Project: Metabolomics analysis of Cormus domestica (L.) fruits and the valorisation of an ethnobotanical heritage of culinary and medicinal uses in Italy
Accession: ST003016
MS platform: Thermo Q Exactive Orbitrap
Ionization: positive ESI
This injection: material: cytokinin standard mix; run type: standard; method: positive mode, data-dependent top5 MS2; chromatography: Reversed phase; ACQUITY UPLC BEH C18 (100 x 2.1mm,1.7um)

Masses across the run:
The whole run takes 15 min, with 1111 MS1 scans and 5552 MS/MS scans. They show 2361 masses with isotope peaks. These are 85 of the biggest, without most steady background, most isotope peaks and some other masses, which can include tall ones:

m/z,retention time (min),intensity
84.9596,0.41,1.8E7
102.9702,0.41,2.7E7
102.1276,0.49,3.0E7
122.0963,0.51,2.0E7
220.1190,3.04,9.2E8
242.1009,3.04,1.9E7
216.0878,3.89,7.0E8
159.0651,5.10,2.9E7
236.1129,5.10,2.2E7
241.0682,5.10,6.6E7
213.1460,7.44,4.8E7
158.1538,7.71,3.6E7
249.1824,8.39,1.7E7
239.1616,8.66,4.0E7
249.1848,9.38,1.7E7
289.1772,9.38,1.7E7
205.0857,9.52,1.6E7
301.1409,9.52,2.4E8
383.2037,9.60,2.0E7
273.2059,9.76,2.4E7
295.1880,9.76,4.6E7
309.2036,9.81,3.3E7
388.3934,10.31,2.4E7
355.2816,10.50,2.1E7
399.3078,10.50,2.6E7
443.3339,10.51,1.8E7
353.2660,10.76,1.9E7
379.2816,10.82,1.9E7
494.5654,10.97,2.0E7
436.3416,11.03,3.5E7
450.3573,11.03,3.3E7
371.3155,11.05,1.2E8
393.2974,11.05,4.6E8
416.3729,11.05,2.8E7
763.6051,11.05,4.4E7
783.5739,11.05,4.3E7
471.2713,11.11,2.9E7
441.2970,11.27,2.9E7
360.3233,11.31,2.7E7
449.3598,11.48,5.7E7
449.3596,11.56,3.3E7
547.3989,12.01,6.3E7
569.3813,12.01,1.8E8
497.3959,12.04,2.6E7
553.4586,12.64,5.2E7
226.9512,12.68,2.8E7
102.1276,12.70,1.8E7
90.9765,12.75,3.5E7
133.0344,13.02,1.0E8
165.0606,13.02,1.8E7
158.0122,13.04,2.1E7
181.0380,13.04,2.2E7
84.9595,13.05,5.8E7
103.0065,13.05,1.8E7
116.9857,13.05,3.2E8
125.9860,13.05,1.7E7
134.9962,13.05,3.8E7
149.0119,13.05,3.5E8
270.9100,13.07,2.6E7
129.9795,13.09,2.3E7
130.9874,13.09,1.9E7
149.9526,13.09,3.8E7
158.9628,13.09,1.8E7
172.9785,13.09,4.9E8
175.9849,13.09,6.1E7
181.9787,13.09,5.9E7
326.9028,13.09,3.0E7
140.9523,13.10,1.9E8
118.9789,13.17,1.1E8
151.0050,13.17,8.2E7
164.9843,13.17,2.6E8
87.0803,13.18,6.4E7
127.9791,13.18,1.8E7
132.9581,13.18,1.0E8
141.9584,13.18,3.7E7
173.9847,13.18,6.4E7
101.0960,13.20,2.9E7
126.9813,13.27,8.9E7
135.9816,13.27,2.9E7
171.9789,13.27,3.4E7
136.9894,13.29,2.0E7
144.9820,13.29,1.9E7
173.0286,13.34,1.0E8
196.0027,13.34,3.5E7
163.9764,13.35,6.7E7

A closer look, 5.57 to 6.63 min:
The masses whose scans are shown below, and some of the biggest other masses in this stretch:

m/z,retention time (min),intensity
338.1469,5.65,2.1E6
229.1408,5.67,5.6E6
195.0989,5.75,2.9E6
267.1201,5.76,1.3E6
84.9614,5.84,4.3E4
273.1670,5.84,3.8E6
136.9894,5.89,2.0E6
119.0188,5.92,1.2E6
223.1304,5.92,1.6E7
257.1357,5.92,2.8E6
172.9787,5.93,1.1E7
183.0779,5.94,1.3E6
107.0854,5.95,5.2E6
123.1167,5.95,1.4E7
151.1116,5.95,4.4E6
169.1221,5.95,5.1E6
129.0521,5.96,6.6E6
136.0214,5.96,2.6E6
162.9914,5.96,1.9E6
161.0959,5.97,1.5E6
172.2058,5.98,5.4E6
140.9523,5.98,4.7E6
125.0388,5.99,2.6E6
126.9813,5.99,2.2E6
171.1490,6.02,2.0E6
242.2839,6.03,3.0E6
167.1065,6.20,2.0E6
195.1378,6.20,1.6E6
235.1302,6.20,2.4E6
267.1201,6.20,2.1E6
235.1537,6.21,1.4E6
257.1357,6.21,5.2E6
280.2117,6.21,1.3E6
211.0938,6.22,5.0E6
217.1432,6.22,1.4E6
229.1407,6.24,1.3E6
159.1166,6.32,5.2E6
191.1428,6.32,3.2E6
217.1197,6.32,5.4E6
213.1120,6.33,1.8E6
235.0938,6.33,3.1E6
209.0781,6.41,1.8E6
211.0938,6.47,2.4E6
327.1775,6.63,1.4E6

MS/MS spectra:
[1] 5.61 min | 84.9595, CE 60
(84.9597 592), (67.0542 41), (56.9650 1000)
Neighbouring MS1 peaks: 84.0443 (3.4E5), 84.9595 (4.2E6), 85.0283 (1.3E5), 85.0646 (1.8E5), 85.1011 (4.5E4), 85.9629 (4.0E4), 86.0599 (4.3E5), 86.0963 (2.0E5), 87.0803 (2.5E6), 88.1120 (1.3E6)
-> Reads as inorganic or metal-containing ion.

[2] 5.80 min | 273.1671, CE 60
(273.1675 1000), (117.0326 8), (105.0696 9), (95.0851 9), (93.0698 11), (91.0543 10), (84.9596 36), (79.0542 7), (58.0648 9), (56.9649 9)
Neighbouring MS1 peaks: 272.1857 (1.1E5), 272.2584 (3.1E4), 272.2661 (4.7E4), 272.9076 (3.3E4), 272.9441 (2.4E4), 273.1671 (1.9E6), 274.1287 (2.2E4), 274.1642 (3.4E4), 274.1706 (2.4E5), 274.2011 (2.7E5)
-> Not annotated.

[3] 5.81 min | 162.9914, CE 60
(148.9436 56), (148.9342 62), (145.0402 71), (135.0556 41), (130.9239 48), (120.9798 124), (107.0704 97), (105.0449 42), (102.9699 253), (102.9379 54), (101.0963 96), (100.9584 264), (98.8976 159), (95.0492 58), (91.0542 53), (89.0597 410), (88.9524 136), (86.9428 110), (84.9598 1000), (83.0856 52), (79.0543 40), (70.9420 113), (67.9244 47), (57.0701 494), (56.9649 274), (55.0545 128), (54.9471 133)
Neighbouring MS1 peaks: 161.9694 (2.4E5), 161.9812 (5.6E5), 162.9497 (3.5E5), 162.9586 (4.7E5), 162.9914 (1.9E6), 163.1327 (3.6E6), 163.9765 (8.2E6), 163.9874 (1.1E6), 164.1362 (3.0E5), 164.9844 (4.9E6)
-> Reads as inorganic or metal-containing ion. The spectrum may be mixed.

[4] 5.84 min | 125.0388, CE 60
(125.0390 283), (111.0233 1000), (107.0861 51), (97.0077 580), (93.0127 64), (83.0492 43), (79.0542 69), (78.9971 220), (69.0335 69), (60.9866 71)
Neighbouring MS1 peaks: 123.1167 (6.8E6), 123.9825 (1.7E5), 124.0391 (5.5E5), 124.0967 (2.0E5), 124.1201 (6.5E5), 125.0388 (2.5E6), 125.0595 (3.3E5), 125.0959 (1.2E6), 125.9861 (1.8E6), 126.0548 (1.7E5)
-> Reads as aluminium adduct ion (AlC2H10O4+).

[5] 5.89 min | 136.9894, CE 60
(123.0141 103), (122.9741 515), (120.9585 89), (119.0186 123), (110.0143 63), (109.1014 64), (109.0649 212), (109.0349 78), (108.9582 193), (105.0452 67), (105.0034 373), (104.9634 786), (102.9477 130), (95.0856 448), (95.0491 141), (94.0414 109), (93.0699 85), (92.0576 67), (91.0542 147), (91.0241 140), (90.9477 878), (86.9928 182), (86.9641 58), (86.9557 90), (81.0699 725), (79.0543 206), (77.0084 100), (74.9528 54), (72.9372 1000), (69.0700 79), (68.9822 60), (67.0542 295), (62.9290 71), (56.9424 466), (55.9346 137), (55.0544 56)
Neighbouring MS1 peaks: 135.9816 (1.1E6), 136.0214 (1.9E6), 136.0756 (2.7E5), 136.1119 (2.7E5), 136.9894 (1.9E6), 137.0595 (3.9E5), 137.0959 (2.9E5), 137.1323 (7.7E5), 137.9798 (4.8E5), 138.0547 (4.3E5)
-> Reads as inorganic or metal-containing ion. The spectrum may be mixed.

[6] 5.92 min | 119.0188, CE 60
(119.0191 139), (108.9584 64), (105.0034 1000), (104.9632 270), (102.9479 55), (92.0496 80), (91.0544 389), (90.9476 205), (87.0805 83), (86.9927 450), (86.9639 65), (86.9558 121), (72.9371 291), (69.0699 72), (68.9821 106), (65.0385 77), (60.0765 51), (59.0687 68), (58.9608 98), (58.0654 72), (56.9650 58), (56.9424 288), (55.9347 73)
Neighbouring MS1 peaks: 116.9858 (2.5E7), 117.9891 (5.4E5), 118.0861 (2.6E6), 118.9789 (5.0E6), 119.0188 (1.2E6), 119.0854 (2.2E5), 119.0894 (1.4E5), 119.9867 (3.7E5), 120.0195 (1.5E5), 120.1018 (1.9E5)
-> Reads as magnesium adduct ion (MgC2H7O4+). The spectrum may be mixed.

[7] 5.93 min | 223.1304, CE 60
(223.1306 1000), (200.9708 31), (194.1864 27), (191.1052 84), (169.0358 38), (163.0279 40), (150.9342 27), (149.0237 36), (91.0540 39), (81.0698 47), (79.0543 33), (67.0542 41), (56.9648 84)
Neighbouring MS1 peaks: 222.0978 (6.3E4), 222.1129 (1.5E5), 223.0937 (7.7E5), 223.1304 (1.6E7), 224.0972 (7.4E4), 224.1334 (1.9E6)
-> Ion formula probably C11H20NaO3+. This scan alone may not settle the call.

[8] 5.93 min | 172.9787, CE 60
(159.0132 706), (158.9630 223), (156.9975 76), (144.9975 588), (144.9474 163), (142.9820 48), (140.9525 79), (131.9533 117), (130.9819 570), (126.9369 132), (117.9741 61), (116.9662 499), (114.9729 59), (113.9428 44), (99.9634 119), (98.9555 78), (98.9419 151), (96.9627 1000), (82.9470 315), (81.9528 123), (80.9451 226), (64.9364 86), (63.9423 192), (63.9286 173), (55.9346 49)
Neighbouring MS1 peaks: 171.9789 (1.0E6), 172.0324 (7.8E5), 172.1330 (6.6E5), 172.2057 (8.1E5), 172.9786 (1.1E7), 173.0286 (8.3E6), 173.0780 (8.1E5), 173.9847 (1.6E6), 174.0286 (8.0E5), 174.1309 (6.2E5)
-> Reads as inorganic or metal-containing ion.

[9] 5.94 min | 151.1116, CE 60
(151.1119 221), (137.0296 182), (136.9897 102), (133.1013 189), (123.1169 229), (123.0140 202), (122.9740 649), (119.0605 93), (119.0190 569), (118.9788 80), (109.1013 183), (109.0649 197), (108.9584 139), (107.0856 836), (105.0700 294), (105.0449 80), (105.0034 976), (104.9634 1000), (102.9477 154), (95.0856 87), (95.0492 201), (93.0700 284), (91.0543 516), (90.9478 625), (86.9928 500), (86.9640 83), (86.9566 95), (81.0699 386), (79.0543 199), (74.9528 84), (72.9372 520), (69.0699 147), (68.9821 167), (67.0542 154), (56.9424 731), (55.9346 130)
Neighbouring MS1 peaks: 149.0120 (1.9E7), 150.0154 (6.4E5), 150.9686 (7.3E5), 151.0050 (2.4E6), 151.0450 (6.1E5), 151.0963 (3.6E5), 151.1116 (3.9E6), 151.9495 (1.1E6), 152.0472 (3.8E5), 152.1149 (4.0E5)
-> Composition C10H15O+; not identified further. Some main peaks are unassigned, so the spectrum may be mixed. The spectrum may be mixed.

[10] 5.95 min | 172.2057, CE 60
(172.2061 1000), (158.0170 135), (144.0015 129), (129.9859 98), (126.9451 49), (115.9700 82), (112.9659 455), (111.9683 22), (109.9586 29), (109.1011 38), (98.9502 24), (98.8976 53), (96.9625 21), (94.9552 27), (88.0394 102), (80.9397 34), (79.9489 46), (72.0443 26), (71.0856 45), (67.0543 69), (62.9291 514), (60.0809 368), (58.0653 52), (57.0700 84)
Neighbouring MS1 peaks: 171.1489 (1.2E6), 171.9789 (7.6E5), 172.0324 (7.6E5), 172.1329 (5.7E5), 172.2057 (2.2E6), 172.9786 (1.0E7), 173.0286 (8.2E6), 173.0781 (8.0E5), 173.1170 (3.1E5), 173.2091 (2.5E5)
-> Ion C11H26N+, likely [M]+ of C11H26N; structure open. The spectrum may be mixed.

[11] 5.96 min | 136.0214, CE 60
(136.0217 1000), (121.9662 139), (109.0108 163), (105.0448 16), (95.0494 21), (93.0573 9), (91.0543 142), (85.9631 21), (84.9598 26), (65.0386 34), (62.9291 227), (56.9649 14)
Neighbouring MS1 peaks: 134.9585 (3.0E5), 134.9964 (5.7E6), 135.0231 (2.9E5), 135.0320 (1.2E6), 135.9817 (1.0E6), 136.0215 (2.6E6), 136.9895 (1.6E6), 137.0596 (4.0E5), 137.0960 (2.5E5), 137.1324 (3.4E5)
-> Ion formula probably C7H6NS+.

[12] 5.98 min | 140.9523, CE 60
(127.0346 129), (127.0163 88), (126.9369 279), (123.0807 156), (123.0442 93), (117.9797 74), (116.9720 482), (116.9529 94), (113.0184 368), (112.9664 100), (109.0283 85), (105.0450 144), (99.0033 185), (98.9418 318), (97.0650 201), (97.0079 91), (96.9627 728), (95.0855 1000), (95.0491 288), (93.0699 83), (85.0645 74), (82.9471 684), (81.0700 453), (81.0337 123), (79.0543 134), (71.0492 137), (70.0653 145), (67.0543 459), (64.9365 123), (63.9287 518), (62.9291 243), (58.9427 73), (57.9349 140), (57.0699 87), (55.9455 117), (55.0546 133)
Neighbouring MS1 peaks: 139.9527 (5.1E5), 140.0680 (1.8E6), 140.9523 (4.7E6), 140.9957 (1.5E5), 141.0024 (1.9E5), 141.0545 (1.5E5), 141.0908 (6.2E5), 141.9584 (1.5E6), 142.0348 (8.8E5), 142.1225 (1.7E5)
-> Precursor loses C2H2O to 98.9418, CO2 to 96.9627.

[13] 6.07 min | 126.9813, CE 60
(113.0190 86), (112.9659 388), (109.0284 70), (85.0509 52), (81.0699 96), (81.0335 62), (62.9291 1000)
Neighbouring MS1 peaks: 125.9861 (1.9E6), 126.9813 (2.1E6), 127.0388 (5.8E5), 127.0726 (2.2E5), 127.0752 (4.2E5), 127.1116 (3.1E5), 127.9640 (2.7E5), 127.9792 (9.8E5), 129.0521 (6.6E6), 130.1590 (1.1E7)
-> Reads as copper adduct ion (CuC2H8O2+). The spectrum may be mixed.

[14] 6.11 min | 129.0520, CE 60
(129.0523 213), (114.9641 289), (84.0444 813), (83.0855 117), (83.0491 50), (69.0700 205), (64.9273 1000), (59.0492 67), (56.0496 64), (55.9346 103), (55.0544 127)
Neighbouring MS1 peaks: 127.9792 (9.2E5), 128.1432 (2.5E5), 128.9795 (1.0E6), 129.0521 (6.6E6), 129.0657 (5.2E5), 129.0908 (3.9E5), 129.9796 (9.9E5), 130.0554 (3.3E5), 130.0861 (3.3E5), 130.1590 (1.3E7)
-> Ion formula probably C4H10NaO3+. Some main peaks are unassigned, so the spectrum may be mixed.

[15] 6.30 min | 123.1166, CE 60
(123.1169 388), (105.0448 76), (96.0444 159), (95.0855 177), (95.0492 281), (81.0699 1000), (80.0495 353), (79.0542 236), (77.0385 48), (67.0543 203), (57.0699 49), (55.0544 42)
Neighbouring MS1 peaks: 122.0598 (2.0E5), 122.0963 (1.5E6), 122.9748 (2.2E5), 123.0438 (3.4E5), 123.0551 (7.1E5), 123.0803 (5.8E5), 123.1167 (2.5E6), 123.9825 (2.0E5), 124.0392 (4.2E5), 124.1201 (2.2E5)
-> Composition C9H15+; not identified further.
Assigned peaks: 55.0544 C4H7+ loss of C5H8; 57.0699 C4H9+ loss of C5H6; 67.0543 C5H7+ loss of C4H8; 79.0542 C6H7+ loss of C3H8; 81.0699 C6H9+ loss of C3H6; 95.0855 C7H11+ loss of C2H4; 123.1169 precursor

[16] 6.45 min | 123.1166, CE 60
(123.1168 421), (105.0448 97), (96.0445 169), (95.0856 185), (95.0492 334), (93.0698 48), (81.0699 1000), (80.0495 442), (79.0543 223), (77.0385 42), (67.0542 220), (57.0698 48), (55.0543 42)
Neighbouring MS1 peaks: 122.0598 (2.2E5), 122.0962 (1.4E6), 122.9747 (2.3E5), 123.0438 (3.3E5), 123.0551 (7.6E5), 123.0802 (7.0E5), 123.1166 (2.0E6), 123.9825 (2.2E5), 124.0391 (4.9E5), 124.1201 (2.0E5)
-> Composition C9H15+; not identified further.
Assigned peaks: 55.0543 C4H7+ loss of C5H8; 57.0698 C4H9+ loss of C5H6; 67.0542 C5H7+ loss of C4H8; 79.0543 C6H7+ loss of C3H8; 81.0699 C6H9+ loss of C3H6; 93.0698 C7H9+ loss of C2H6; 95.0856 C7H11+ loss of C2H4; 123.1168 precursor

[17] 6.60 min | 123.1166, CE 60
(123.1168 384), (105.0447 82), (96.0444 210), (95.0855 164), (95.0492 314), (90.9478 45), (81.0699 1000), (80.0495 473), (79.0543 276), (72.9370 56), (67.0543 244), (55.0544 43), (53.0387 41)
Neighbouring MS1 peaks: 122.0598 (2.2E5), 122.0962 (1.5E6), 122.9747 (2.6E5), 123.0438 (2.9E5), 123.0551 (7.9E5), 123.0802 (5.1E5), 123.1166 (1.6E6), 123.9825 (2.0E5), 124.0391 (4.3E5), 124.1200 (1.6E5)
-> Composition C9H15+; not identified further. Possibly formed in the source.
Assigned peaks: 53.0387 C4H5+ loss of C5H10; 55.0544 C4H7+ loss of C5H8; 67.0543 C5H7+ loss of C4H8; 79.0543 C6H7+ loss of C3H8; 81.0699 C6H9+ loss of C3H6; 95.0855 C7H11+ loss of C2H4; 123.1168 precursor

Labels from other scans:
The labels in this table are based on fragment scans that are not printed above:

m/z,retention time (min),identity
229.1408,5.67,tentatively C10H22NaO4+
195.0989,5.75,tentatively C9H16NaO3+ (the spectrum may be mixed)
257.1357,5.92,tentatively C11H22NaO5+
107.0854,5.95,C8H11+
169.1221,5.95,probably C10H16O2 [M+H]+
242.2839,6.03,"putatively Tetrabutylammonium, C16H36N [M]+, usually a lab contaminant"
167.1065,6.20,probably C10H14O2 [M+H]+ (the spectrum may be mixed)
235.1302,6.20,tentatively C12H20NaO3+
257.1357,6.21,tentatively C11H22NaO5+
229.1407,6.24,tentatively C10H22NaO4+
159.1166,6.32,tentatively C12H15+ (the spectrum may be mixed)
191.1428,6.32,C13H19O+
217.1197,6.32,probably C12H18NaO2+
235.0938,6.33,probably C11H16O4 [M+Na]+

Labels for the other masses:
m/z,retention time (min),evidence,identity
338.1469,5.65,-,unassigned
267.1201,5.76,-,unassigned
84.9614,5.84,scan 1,probably an inorganic or metal-containing ion
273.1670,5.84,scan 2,unassigned
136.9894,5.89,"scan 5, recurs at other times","probably an inorganic or metal-containing ion (perhaps background, or a peak's tail)"
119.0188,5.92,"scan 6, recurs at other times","probably a magnesium adduct ion (perhaps background, or a peak's tail)"
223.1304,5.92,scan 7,tentatively C11H20NaO3+
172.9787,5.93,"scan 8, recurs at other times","probably an inorganic or metal-containing ion (perhaps background, or a peak's tail)"
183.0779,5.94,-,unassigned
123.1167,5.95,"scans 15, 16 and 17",C9H15+
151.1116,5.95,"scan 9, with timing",probably [M+H-H2O]+ of the molecule that gives 169.1221 (C10H16O2)
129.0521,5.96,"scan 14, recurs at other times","tentatively C4H10NaO3+ (the spectrum may be mixed) (perhaps background, or a peak's tail)"
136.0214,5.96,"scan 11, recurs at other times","tentatively C7H6NS+ (perhaps background, or a peak's tail)"
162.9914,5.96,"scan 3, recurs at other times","probably an inorganic or metal-containing ion (perhaps background, or a peak's tail)"
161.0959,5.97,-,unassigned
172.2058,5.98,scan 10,probably C11H26N [M]+ (the spectrum may be mixed)
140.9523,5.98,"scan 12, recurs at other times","unassigned (perhaps background, or a peak's tail)"
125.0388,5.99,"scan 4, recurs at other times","probably an aluminium adduct ion (perhaps background, or a peak's tail)"
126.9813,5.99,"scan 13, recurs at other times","probably a copper adduct ion (perhaps background, or a peak's tail)"
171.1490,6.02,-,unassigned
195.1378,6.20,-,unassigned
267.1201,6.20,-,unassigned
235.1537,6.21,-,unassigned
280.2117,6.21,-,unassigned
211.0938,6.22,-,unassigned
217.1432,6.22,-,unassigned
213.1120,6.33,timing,probably [M+H]+ of the molecule that gives 235.0938 (C11H16O4)
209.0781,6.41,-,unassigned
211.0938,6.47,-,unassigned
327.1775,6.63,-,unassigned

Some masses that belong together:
- At 5.95 min, 2 masses probably come from one molecule, C10H16O2: 169.1221 [M+H]+ and 151.1116 [M+H-H2O]+.
- At 6.33 min, 2 masses probably come from one molecule, C11H16O4: 235.0938 [M+Na]+ and 213.1120 [M+H]+.